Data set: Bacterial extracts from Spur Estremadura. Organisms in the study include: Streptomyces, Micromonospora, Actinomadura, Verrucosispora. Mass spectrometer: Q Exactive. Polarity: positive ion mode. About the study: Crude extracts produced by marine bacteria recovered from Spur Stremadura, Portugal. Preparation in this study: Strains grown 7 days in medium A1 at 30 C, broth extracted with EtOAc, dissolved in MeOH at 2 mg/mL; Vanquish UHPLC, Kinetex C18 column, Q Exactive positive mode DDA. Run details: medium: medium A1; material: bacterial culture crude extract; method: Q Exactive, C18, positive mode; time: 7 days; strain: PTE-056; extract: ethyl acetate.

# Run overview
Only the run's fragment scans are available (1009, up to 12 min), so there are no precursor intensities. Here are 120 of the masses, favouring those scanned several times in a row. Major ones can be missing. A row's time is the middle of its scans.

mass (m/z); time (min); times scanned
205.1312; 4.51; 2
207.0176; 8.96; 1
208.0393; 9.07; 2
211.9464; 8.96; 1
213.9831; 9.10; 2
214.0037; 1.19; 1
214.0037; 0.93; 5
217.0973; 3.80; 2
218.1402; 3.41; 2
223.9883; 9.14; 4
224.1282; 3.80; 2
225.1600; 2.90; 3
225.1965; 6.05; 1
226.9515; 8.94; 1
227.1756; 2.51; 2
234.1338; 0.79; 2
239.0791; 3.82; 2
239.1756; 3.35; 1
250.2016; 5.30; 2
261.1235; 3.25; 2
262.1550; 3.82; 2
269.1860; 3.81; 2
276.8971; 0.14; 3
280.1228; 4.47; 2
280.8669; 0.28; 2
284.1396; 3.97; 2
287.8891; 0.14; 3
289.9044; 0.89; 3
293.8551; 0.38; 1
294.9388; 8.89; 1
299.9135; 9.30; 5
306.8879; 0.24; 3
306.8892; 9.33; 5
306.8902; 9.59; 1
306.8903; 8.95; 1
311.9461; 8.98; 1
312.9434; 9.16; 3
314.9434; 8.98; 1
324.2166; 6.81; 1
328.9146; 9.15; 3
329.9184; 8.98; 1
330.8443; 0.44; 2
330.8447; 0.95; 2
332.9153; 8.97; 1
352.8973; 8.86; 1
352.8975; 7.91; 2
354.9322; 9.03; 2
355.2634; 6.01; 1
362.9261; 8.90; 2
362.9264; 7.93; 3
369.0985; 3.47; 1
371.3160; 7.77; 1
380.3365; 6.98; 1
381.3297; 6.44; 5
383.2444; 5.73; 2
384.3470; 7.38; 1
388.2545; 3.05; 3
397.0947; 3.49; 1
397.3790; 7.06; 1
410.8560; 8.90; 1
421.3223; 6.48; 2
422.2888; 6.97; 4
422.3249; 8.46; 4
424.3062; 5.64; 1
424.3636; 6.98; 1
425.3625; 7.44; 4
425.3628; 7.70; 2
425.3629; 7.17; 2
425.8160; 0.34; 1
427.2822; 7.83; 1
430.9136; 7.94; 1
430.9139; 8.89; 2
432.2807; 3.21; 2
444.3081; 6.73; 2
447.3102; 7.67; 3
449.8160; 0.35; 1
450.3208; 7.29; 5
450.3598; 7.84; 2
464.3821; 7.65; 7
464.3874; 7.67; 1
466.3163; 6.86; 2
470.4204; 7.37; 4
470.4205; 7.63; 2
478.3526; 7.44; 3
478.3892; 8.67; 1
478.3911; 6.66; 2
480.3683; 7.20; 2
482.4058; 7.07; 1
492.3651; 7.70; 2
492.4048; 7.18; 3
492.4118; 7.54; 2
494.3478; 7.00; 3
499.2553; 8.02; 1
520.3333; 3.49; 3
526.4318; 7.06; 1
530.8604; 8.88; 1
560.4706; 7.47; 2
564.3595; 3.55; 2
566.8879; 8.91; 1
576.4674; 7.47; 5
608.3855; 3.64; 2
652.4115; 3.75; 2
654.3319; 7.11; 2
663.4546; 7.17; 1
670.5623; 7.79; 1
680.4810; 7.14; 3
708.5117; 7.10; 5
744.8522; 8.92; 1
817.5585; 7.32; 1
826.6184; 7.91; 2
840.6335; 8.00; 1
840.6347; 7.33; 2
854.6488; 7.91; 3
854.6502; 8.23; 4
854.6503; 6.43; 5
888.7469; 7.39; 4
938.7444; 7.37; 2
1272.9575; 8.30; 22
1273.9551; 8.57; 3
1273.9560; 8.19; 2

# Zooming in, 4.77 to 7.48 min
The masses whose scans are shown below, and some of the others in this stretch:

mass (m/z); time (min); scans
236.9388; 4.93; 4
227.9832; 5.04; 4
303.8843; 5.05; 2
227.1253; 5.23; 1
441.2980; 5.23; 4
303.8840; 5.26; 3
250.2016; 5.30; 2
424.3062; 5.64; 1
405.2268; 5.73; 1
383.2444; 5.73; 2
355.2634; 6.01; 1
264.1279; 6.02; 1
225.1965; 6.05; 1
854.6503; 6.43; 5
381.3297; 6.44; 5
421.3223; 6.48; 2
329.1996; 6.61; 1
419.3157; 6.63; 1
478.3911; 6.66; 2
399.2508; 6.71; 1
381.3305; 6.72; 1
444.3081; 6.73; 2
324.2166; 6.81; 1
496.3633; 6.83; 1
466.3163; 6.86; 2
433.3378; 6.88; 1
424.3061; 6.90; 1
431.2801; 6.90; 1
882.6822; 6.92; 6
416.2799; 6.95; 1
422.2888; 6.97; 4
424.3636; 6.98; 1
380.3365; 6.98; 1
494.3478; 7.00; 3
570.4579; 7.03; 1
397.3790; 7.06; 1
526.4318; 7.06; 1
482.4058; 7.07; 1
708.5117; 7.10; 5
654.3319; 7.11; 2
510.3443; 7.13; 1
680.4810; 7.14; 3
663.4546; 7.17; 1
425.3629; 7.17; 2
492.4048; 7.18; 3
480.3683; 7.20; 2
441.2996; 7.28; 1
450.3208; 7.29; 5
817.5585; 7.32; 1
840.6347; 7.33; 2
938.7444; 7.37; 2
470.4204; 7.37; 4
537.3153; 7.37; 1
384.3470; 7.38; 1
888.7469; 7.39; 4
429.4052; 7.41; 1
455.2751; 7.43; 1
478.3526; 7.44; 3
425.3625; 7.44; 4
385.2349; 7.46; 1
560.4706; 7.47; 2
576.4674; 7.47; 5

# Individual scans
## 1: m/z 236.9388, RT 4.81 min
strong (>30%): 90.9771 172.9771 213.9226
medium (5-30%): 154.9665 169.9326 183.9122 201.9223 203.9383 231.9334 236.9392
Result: Likely inorganic or metal-containing ion. Estimated probability 0.80.

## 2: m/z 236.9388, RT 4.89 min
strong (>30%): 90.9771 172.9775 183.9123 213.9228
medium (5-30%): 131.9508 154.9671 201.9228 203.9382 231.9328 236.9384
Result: Likely inorganic or metal-containing ion. Estimated probability 0.80.

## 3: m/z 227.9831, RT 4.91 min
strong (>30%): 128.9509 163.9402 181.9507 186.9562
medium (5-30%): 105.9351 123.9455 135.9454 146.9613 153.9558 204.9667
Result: Likely inorganic or metal-containing ion. Estimated probability 0.80.

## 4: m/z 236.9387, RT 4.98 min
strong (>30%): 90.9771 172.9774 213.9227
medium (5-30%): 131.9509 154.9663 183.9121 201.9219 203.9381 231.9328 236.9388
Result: Likely inorganic or metal-containing ion. Estimated probability 0.80.

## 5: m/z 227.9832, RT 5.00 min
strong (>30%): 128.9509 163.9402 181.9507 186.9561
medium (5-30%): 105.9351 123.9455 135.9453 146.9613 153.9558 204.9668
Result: Likely inorganic or metal-containing ion. Estimated probability 0.80.

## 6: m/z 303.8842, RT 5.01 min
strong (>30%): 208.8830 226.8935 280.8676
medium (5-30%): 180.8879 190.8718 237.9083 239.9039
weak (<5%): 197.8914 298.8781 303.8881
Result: Likely inorganic or metal-containing ion. Estimated probability 0.80.

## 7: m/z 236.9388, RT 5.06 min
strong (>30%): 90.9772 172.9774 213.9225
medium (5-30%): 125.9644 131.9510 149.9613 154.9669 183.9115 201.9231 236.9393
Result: Likely inorganic or metal-containing ion. Estimated probability 0.80.

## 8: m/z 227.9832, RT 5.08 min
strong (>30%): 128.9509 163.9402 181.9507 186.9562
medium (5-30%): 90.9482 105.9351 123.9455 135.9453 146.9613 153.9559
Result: Likely inorganic or metal-containing ion. Estimated probability 0.80.

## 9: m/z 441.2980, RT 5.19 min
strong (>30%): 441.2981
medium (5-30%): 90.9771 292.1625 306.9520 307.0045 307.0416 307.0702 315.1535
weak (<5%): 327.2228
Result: Ion formula probably C26H42NaO4+. This scan alone may not settle the call.

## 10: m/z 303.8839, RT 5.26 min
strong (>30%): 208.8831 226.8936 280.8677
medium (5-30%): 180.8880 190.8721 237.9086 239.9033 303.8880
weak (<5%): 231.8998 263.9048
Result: Likely inorganic or metal-containing ion. Estimated probability 0.80.

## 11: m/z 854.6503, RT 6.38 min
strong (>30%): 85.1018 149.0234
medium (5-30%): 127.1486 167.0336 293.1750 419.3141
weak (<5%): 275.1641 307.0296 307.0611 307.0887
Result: Tentatively Diisononyl phthalate, CC(C)CCCCCCOC(=O)c1ccccc1C(=O)OCCCCCCC(C)C or a related isomer (C26H42O4, [2M+NH4]+). This ion alone may not settle the call. Estimated probability 0.57.
Peaks:
  85.1018 C6H13+
  127.1486 C9H19+
  149.0234 C8H5O3+
  167.0336 C8H7O4+
  275.1641 C17H23O3+
  293.1750 C17H25O4+
  307.0611 C18H11O5+
  419.3141 C26H43O4+

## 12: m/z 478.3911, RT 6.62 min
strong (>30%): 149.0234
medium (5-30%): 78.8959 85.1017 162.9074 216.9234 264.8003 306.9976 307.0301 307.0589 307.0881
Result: Ion formula C29H52NO4+; adduct and structure open. This scan alone may not settle the call. Estimated probability 0.92.
Peaks:
  85.1017 C6H13+
  149.0234 C8H5O3+

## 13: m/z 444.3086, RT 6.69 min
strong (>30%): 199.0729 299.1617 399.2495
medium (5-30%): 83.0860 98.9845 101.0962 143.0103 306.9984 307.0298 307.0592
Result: Likely formula C20H43O7P ([M+NH4]+, ion C20H47NO7P+). Estimated probability 0.83.
Structure candidates for C20H43O7P [M+NH4]+, most likely first:
  CCCCCCOCCOP(=O)(OCCOCCCC)OCCOCCCC (in silico), p=10%
  none of these, p=90%
Peaks:
  83.0860 C6H11+
  98.9845 H4O4P+
  101.0962 C6H13O+
  143.0103 C2H8O5P+
  199.0729 C6H16O5P+
  299.1617 C12H28O6P+
  399.2495 C18H40O7P+ (loss of C2H7N)

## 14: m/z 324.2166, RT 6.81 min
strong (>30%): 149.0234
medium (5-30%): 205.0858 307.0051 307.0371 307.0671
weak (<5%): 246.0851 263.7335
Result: Ion formula probably C18H30NO4+. Estimated probability 0.71.
Peaks:
  149.0234 C8H5O3+

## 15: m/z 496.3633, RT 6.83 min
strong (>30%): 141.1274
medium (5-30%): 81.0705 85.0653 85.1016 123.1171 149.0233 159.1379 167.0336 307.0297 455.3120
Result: Ion formula probably C28H50NO6+. Estimated probability 0.72.
Peaks:
  81.0705 C6H9+
  85.0653 C5H9O+
  85.1016 C6H13+
  123.1171 C9H15+
  141.1274 C9H17O+
  149.0233 C8H5O3+
  159.1379 C9H19O2+
  167.0336 C8H7O4+

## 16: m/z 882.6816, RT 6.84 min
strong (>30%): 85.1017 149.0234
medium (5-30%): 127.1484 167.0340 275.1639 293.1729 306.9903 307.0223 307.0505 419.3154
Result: Fragments with one fitting formula: 127.1484 C9H19+, 85.1017 C6H13+.

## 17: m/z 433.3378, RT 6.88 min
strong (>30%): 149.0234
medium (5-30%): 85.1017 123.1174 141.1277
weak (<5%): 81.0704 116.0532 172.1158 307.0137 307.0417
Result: Fragments with one fitting formula: 141.1277 C9H17O+, 123.1174 C9H15+, 85.1017 C6H13+.

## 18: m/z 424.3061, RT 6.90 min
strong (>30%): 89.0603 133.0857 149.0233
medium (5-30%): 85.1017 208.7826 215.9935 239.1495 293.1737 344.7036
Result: Likely formula C24H38O5 ([M+NH4]+, ion C24H42NO5+). Estimated probability 0.72.
Peaks:
  85.1017 C6H13+
  149.0233 C8H5O3+
  293.1737 C17H25O4+

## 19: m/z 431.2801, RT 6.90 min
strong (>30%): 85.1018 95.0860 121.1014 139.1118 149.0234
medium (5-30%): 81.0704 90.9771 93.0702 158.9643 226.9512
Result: Candidate ion formulas, none certain: C26H39O5+ 0.66. Top candidate: [M+H]+ of C26H38O5. Assuming C26H39O5+: fragment formulas: 149.0234 C8H5O3+, 139.1118 C9H15O+, 121.1014 C9H13+, 95.0860 C7H11+, 93.0702 C7H9+, 85.1018 C6H13+, 81.0704 C6H9+.

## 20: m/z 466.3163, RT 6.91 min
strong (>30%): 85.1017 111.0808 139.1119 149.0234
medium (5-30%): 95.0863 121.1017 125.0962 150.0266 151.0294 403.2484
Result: Ion formula probably C26H44NO6+. Estimated probability 0.70.
Peaks:
  85.1017 C6H13+
  95.0863 C7H11+
  111.0808 C7H11O+
  121.1017 C9H13+
  125.0962 C8H13O+
  139.1119 C9H15O+
  149.0234 C8H5O3+
  403.2484 C24H35O5+

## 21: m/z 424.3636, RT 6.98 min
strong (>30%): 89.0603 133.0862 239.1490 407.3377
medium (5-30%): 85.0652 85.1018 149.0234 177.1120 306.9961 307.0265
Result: Tentatively Laureth-5, CCCCCCCCCCCCOCCOCCOCCOCCOCCO or a related isomer (C22H46O6, [M+NH4]+). Estimated probability 0.66.
Peaks:
  85.0652 C5H9O+
  85.1018 C6H13+
  239.1490 C10H23O6+
  407.3377 C22H47O6+ (loss of NH3)

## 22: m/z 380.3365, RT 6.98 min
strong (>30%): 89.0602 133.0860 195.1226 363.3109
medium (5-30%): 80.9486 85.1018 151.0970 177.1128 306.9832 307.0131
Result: [M+NH4]+ of C20H42O5; probably 3,6,9,12-Tetraoxatetracosan-1-ol, CCCCCCCCCCCCOCCOCCOCCOCCO or a near isomer. Estimated probability 0.72.
Peaks:
  85.1018 C6H13+
  151.0970 C6H15O4+
  195.1226 C8H19O5+
  363.3109 C20H43O5+ (loss of NH3)

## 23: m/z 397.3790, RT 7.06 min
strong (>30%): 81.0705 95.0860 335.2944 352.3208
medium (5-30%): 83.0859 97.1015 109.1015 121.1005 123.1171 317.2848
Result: Neutral losses: C2H7N to 352.3208. Fragments with one fitting formula: 123.1171 C9H15+, 109.1015 C8H13+, 97.1015 C7H13+, 95.0860 C7H11+, 83.0859 C6H11+, 81.0705 C6H9+. Candidate ion formulas, none certain: C24H49N2O2+ 0.21.

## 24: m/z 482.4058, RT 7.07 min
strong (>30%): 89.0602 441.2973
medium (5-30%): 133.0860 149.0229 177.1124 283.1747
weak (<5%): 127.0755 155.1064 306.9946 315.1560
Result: Likely formula C25H52O7 ([M+NH4]+, ion C25H56NO7+). Some main peaks are unassigned, so the spectrum may be mixed.

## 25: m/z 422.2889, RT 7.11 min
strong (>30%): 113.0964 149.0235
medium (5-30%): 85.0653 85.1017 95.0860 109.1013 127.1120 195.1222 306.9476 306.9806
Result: Ion formula probably C24H40NO5+. This scan alone may not settle the call. Estimated probability 0.84.
Peaks:
  85.0653 C5H9O+
  85.1017 C6H13+
  95.0860 C7H11+
  109.1013 C8H13+
  113.0964 C7H13O+
  127.1120 C8H15O+
  149.0235 C8H5O3+
  195.1222 C8H19O5+

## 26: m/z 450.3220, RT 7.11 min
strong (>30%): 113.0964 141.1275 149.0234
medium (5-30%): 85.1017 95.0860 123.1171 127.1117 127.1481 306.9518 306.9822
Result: Likely formula C26H40O5 ([M+NH4]+, ion C26H44NO5+). Estimated probability 0.83.
Peaks:
  85.1017 C6H13+
  95.0860 C7H11+
  113.0964 C7H13O+
  123.1171 C9H15+
  127.1117 C8H15O+
  127.1481 C9H19+
  141.1275 C9H17O+
  149.0234 C8H5O3+

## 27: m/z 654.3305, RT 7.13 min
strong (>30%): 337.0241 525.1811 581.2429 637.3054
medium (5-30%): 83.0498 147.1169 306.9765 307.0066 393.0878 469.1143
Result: [M+NH4]+ of C33H50O8P2; best candidate, uncertain: CC(C)(C)c1ccc(OP2(=O)OCC3(CO2)COP(=O)(Oc2ccc(C(C)(C)C)cc2C(C)(C)C)OC3)c(C(C)(C)C)c1. Estimated probability 0.66.
Structure candidates for C33H50O8P2 [M+NH4]+, most likely first:
  CC(C)(C)c1ccc(OP2(=O)OCC3(CO2)COP(=O)(Oc2ccc(C(C)(C)C)cc2C(C)(C)C)OC3)c(C(C)(C)C)c1, p=66%
  none of these, p=34%
Peaks:
  83.0498 C5H7O+
  147.1169 C11H15+
  306.9765 C9H9O8P2+
  337.0241 C11H15O8P2+
  393.0878 C15H23O8P2+
  525.1811 C25H35O8P2+
  581.2429 C29H43O8P2+ (loss of C4H11N)
  637.3054 C33H51O8P2+ (loss of NH3)

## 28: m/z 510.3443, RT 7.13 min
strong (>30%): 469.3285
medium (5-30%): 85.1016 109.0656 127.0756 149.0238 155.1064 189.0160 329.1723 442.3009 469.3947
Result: Ion formula probably C28H48NO7+. This scan alone may not settle the call. Some main peaks are unassigned, so the spectrum may be mixed.

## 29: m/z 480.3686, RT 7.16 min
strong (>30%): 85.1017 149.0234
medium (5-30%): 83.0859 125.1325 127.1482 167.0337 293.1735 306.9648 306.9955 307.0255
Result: Likely formula C28H46O5 ([M+NH4]+, ion C28H50NO5+). Estimated probability 0.85.
Peaks:
  83.0859 C6H11+
  85.1017 C6H13+
  125.1325 C9H17+
  127.1482 C9H19+
  149.0234 C8H5O3+
  167.0337 C8H7O4+

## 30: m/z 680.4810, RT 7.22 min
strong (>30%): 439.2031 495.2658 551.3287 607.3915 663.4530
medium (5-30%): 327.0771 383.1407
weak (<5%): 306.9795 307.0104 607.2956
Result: Likely Tris(2,4-di-tert-butylphenyl)phosphate, CC(C)(C)c1ccc(OP(=O)(Oc2ccc(C(C)(C)C)cc2C(C)(C)C)Oc2ccc(C(C)(C)C)cc2C(C)(C)C)c(C(C)(C)C)c1 (C42H63O4P, [M+NH4]+). Estimated probability 0.75. Likely class: Organic phosphoric acids and derivatives.
Structure candidates for C42H63O4P [M+NH4]+, most likely first:
  Tris(2,4-di-tert-butylphenyl)phosphate, CC(C)(C)c1ccc(OP(=O)(Oc2ccc(C(C)(C)C)cc2C(C)(C)C)Oc2ccc(C(C)(C)C)cc2C(C)(C)C)c(C(C)(C)C)c1, p=75%
  none of these, p=25%
Peaks:
  327.0771 C18H16O4P+
  383.1407 C22H24O4P+
  439.2031 C26H32O4P+
  495.2658 C30H40O4P+
  551.3287 C34H48O4P+
  607.3915 C38H56O4P+ (loss of C4H11N)
  663.4530 C42H64O4P+ (loss of NH3)

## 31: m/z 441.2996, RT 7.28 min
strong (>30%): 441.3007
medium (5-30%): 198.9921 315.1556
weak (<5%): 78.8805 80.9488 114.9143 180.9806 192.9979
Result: Ion formula probably C28H41O4+. This scan alone may not settle the call.

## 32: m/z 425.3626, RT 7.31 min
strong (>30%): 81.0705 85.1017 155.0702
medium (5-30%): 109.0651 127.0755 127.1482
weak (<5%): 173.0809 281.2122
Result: Likely DINCH, CC(C)CCCCCCOC(=O)C1CCCCC1C(=O)OCCCCCCC(C)C (C26H48O4, [M+H]+). Estimated probability 0.82.
Structure candidates for C26H48O4 [M+H]+, most likely first:
  DINCH, CC(C)CCCCCCOC(=O)C1CCCCC1C(=O)OCCCCCCC(C)C, p=82%
  dinonyl cyclohexane-1,2-dicarboxylate, CCCCCCCCCOC(=O)C1CCCCC1C(=O)OCCCCCCCCC, p=4%
  none of these, p=14%
Peaks:
  81.0705 C6H9+
  85.1017 C6H13+ (piece *CCCC(C)C)
  109.0651 C7H9O+
  127.0755 C7H11O2+
  127.1482 C9H19+ (piece *CCCCCCC(C)C)
  155.0702 C8H11O3+
  173.0809 C8H13O4+

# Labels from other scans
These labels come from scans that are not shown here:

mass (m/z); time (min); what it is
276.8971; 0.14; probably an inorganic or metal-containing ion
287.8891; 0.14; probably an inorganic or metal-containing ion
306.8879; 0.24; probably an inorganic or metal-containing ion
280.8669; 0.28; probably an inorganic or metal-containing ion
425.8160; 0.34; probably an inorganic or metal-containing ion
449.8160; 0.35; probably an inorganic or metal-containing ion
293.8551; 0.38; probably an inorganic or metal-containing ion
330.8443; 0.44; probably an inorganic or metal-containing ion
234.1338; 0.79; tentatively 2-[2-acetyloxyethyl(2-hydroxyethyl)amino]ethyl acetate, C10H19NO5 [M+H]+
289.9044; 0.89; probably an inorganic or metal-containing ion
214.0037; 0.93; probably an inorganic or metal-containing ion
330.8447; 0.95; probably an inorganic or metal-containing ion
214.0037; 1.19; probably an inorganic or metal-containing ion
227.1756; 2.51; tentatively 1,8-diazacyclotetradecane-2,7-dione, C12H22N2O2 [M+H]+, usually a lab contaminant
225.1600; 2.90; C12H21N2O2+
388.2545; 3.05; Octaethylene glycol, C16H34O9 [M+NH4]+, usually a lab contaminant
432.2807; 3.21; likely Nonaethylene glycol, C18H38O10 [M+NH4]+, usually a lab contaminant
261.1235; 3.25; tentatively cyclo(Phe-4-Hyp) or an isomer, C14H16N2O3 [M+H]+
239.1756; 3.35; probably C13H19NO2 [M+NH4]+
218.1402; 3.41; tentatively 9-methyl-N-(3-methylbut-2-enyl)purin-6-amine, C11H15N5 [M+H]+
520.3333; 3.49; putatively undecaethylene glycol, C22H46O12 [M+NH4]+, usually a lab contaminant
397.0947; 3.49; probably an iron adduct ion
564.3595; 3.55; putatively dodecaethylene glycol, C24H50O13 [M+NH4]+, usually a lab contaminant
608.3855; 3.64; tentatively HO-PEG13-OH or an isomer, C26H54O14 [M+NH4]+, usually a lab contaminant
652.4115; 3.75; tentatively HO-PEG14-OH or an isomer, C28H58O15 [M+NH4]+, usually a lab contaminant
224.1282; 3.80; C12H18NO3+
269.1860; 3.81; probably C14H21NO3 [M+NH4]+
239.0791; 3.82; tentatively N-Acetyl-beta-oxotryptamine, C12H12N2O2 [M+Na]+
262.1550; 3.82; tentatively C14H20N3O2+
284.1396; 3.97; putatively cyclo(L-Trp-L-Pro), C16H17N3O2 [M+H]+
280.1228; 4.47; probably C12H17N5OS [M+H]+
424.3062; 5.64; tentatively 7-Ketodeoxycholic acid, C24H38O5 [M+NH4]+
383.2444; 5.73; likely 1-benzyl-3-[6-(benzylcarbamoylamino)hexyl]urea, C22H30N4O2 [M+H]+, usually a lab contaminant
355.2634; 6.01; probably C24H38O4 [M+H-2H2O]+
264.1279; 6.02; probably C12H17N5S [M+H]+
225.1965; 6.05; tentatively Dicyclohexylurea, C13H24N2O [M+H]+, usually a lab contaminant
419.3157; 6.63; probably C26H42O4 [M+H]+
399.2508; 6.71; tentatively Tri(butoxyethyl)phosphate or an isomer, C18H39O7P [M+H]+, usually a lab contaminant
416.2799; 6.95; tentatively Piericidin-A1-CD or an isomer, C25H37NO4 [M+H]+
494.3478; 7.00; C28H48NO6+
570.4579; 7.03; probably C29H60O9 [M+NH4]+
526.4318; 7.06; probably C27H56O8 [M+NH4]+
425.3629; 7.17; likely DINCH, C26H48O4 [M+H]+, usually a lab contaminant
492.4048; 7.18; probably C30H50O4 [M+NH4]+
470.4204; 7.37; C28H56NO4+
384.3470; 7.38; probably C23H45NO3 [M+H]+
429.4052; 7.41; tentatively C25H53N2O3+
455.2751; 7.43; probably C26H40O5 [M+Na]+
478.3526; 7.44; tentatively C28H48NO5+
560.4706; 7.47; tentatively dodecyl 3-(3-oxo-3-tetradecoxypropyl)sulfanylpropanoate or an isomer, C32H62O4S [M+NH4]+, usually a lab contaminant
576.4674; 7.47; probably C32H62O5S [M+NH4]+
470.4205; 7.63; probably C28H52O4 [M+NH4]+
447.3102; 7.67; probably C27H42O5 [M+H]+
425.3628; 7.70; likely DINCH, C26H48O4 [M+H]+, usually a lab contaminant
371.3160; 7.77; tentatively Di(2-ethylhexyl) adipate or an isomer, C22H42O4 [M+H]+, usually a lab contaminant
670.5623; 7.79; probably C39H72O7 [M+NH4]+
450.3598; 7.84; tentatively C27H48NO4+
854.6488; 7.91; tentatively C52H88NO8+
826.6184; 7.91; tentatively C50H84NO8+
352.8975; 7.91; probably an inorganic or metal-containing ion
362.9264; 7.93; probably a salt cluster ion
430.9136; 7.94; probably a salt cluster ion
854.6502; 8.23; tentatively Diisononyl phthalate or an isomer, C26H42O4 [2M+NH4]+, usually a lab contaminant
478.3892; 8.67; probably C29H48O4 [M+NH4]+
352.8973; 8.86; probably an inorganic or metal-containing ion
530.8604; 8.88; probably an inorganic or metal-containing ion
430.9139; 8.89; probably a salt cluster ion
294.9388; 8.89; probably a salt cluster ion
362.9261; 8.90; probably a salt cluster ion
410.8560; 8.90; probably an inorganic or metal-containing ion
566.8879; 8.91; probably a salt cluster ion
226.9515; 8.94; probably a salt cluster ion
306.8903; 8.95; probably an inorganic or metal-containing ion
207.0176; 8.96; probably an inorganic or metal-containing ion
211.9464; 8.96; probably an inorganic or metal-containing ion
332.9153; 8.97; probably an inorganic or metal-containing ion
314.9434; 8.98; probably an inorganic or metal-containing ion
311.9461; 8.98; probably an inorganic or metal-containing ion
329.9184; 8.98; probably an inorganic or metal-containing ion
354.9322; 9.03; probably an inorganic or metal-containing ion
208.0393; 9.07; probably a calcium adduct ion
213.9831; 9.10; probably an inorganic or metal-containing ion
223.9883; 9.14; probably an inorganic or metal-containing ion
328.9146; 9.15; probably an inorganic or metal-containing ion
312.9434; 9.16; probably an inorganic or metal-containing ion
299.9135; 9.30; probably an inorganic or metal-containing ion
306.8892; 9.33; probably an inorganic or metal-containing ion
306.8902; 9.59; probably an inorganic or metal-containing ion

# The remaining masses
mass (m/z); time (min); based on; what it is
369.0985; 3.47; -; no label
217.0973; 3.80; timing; probably [M+H]+ of the molecule that gives 239.0791 (tentatively N-Acetyl-beta-oxotryptamine)
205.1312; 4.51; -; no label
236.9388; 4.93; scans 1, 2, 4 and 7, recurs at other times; probably an inorganic or metal-containing ion (perhaps background, or a peak's tail)
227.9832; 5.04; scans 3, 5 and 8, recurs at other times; probably an inorganic or metal-containing ion (perhaps background, or a peak's tail)
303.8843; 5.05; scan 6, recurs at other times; probably an inorganic or metal-containing ion (perhaps background, or a peak's tail)
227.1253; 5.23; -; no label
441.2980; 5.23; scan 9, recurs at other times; tentatively C26H42NaO4+ (perhaps background, or a peak's tail)
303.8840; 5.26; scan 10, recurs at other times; probably an inorganic or metal-containing ion (perhaps background, or a peak's tail)
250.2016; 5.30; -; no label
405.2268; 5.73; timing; probably [M+Na]+ of the molecule that gives 383.2444 (C22H30N4O2), usually a lab contaminant
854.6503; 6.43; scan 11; tentatively Diisononyl phthalate or an isomer, C26H42O4 [2M+NH4]+, usually a lab contaminant
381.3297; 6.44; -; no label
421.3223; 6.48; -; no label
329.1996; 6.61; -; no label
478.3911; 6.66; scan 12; probably C29H52NO4+
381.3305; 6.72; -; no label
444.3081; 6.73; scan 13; probably C20H43O7P [M+NH4]+
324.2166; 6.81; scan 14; tentatively C18H30NO4+
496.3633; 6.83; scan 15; tentatively C28H50NO6+
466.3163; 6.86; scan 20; tentatively C26H44NO6+
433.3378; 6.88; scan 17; no label
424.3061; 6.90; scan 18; probably C24H38O5 [M+NH4]+
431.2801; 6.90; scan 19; no label
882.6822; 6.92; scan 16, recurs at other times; no label (perhaps background, or a peak's tail)
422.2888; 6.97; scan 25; tentatively C24H40NO5+
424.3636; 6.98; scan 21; tentatively Laureth-5 or an isomer, C22H46O6 [M+NH4]+, usually a lab contaminant
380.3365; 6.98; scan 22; likely 3,6,9,12-Tetraoxatetracosan-1-ol or an isomer, C20H42O5 [M+NH4]+, usually a lab contaminant
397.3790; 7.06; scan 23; no label
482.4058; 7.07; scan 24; probably C25H52O7 [M+NH4]+ (the spectrum may be mixed)
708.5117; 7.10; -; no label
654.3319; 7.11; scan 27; tentatively CC(C)(C)c1ccc(OP2(=O)OCC3(CO2)COP(=O)(Oc2ccc(C(C)(C)C)cc2C(C)(C)C)OC3)c(C(C)(C)C)c1, C33H50O8P2 [M+NH4]+, usually a lab contaminant
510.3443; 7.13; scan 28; tentatively C28H48NO7+ (the spectrum may be mixed)
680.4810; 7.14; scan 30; likely Tris(2,4-di-tert-butylphenyl)phosphate, C42H63O4P [M+NH4]+, usually a lab contaminant
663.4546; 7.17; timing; probably [M+H]+ of the molecule that gives 680.4810 (likely Tris(2,4-di-tert-butylphenyl)phosphate), usually a lab contaminant
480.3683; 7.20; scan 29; probably C28H46O5 [M+NH4]+
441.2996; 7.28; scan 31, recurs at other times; tentatively C28H41O4+ (perhaps background, or a peak's tail)
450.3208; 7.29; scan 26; probably C26H40O5 [M+NH4]+
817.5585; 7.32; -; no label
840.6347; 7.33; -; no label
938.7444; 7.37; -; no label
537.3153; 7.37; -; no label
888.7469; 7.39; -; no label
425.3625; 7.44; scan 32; likely DINCH, C26H48O4 [M+H]+, usually a lab contaminant
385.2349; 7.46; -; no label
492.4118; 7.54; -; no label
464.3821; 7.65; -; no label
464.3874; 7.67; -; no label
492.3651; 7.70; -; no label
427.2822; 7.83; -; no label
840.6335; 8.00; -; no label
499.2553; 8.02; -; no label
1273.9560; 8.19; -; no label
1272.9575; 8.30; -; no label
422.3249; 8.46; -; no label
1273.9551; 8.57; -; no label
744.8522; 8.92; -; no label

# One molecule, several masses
- At 3.82 min, 2 masses probably come from one molecule, tentatively N-Acetyl-beta-oxotryptamine (C12H12N2O2): 239.0791 [M+Na]+ and 217.0973 [M+H]+.
- At 5.73 min, 2 masses probably come from one molecule, likely 1-benzyl-3-[6-(benzylcarbamoylamino)hexyl]urea (C22H30N4O2), usually a lab contaminant: 383.2444 [M+H]+ and 405.2268 [M+Na]+.
- At 7.14 min, 2 masses probably come from one molecule, likely Tris(2,4-di-tert-butylphenyl)phosphate (C42H63O4P), usually a lab contaminant: 680.4810 [M+NH4]+ and 663.4546 [M+H]+.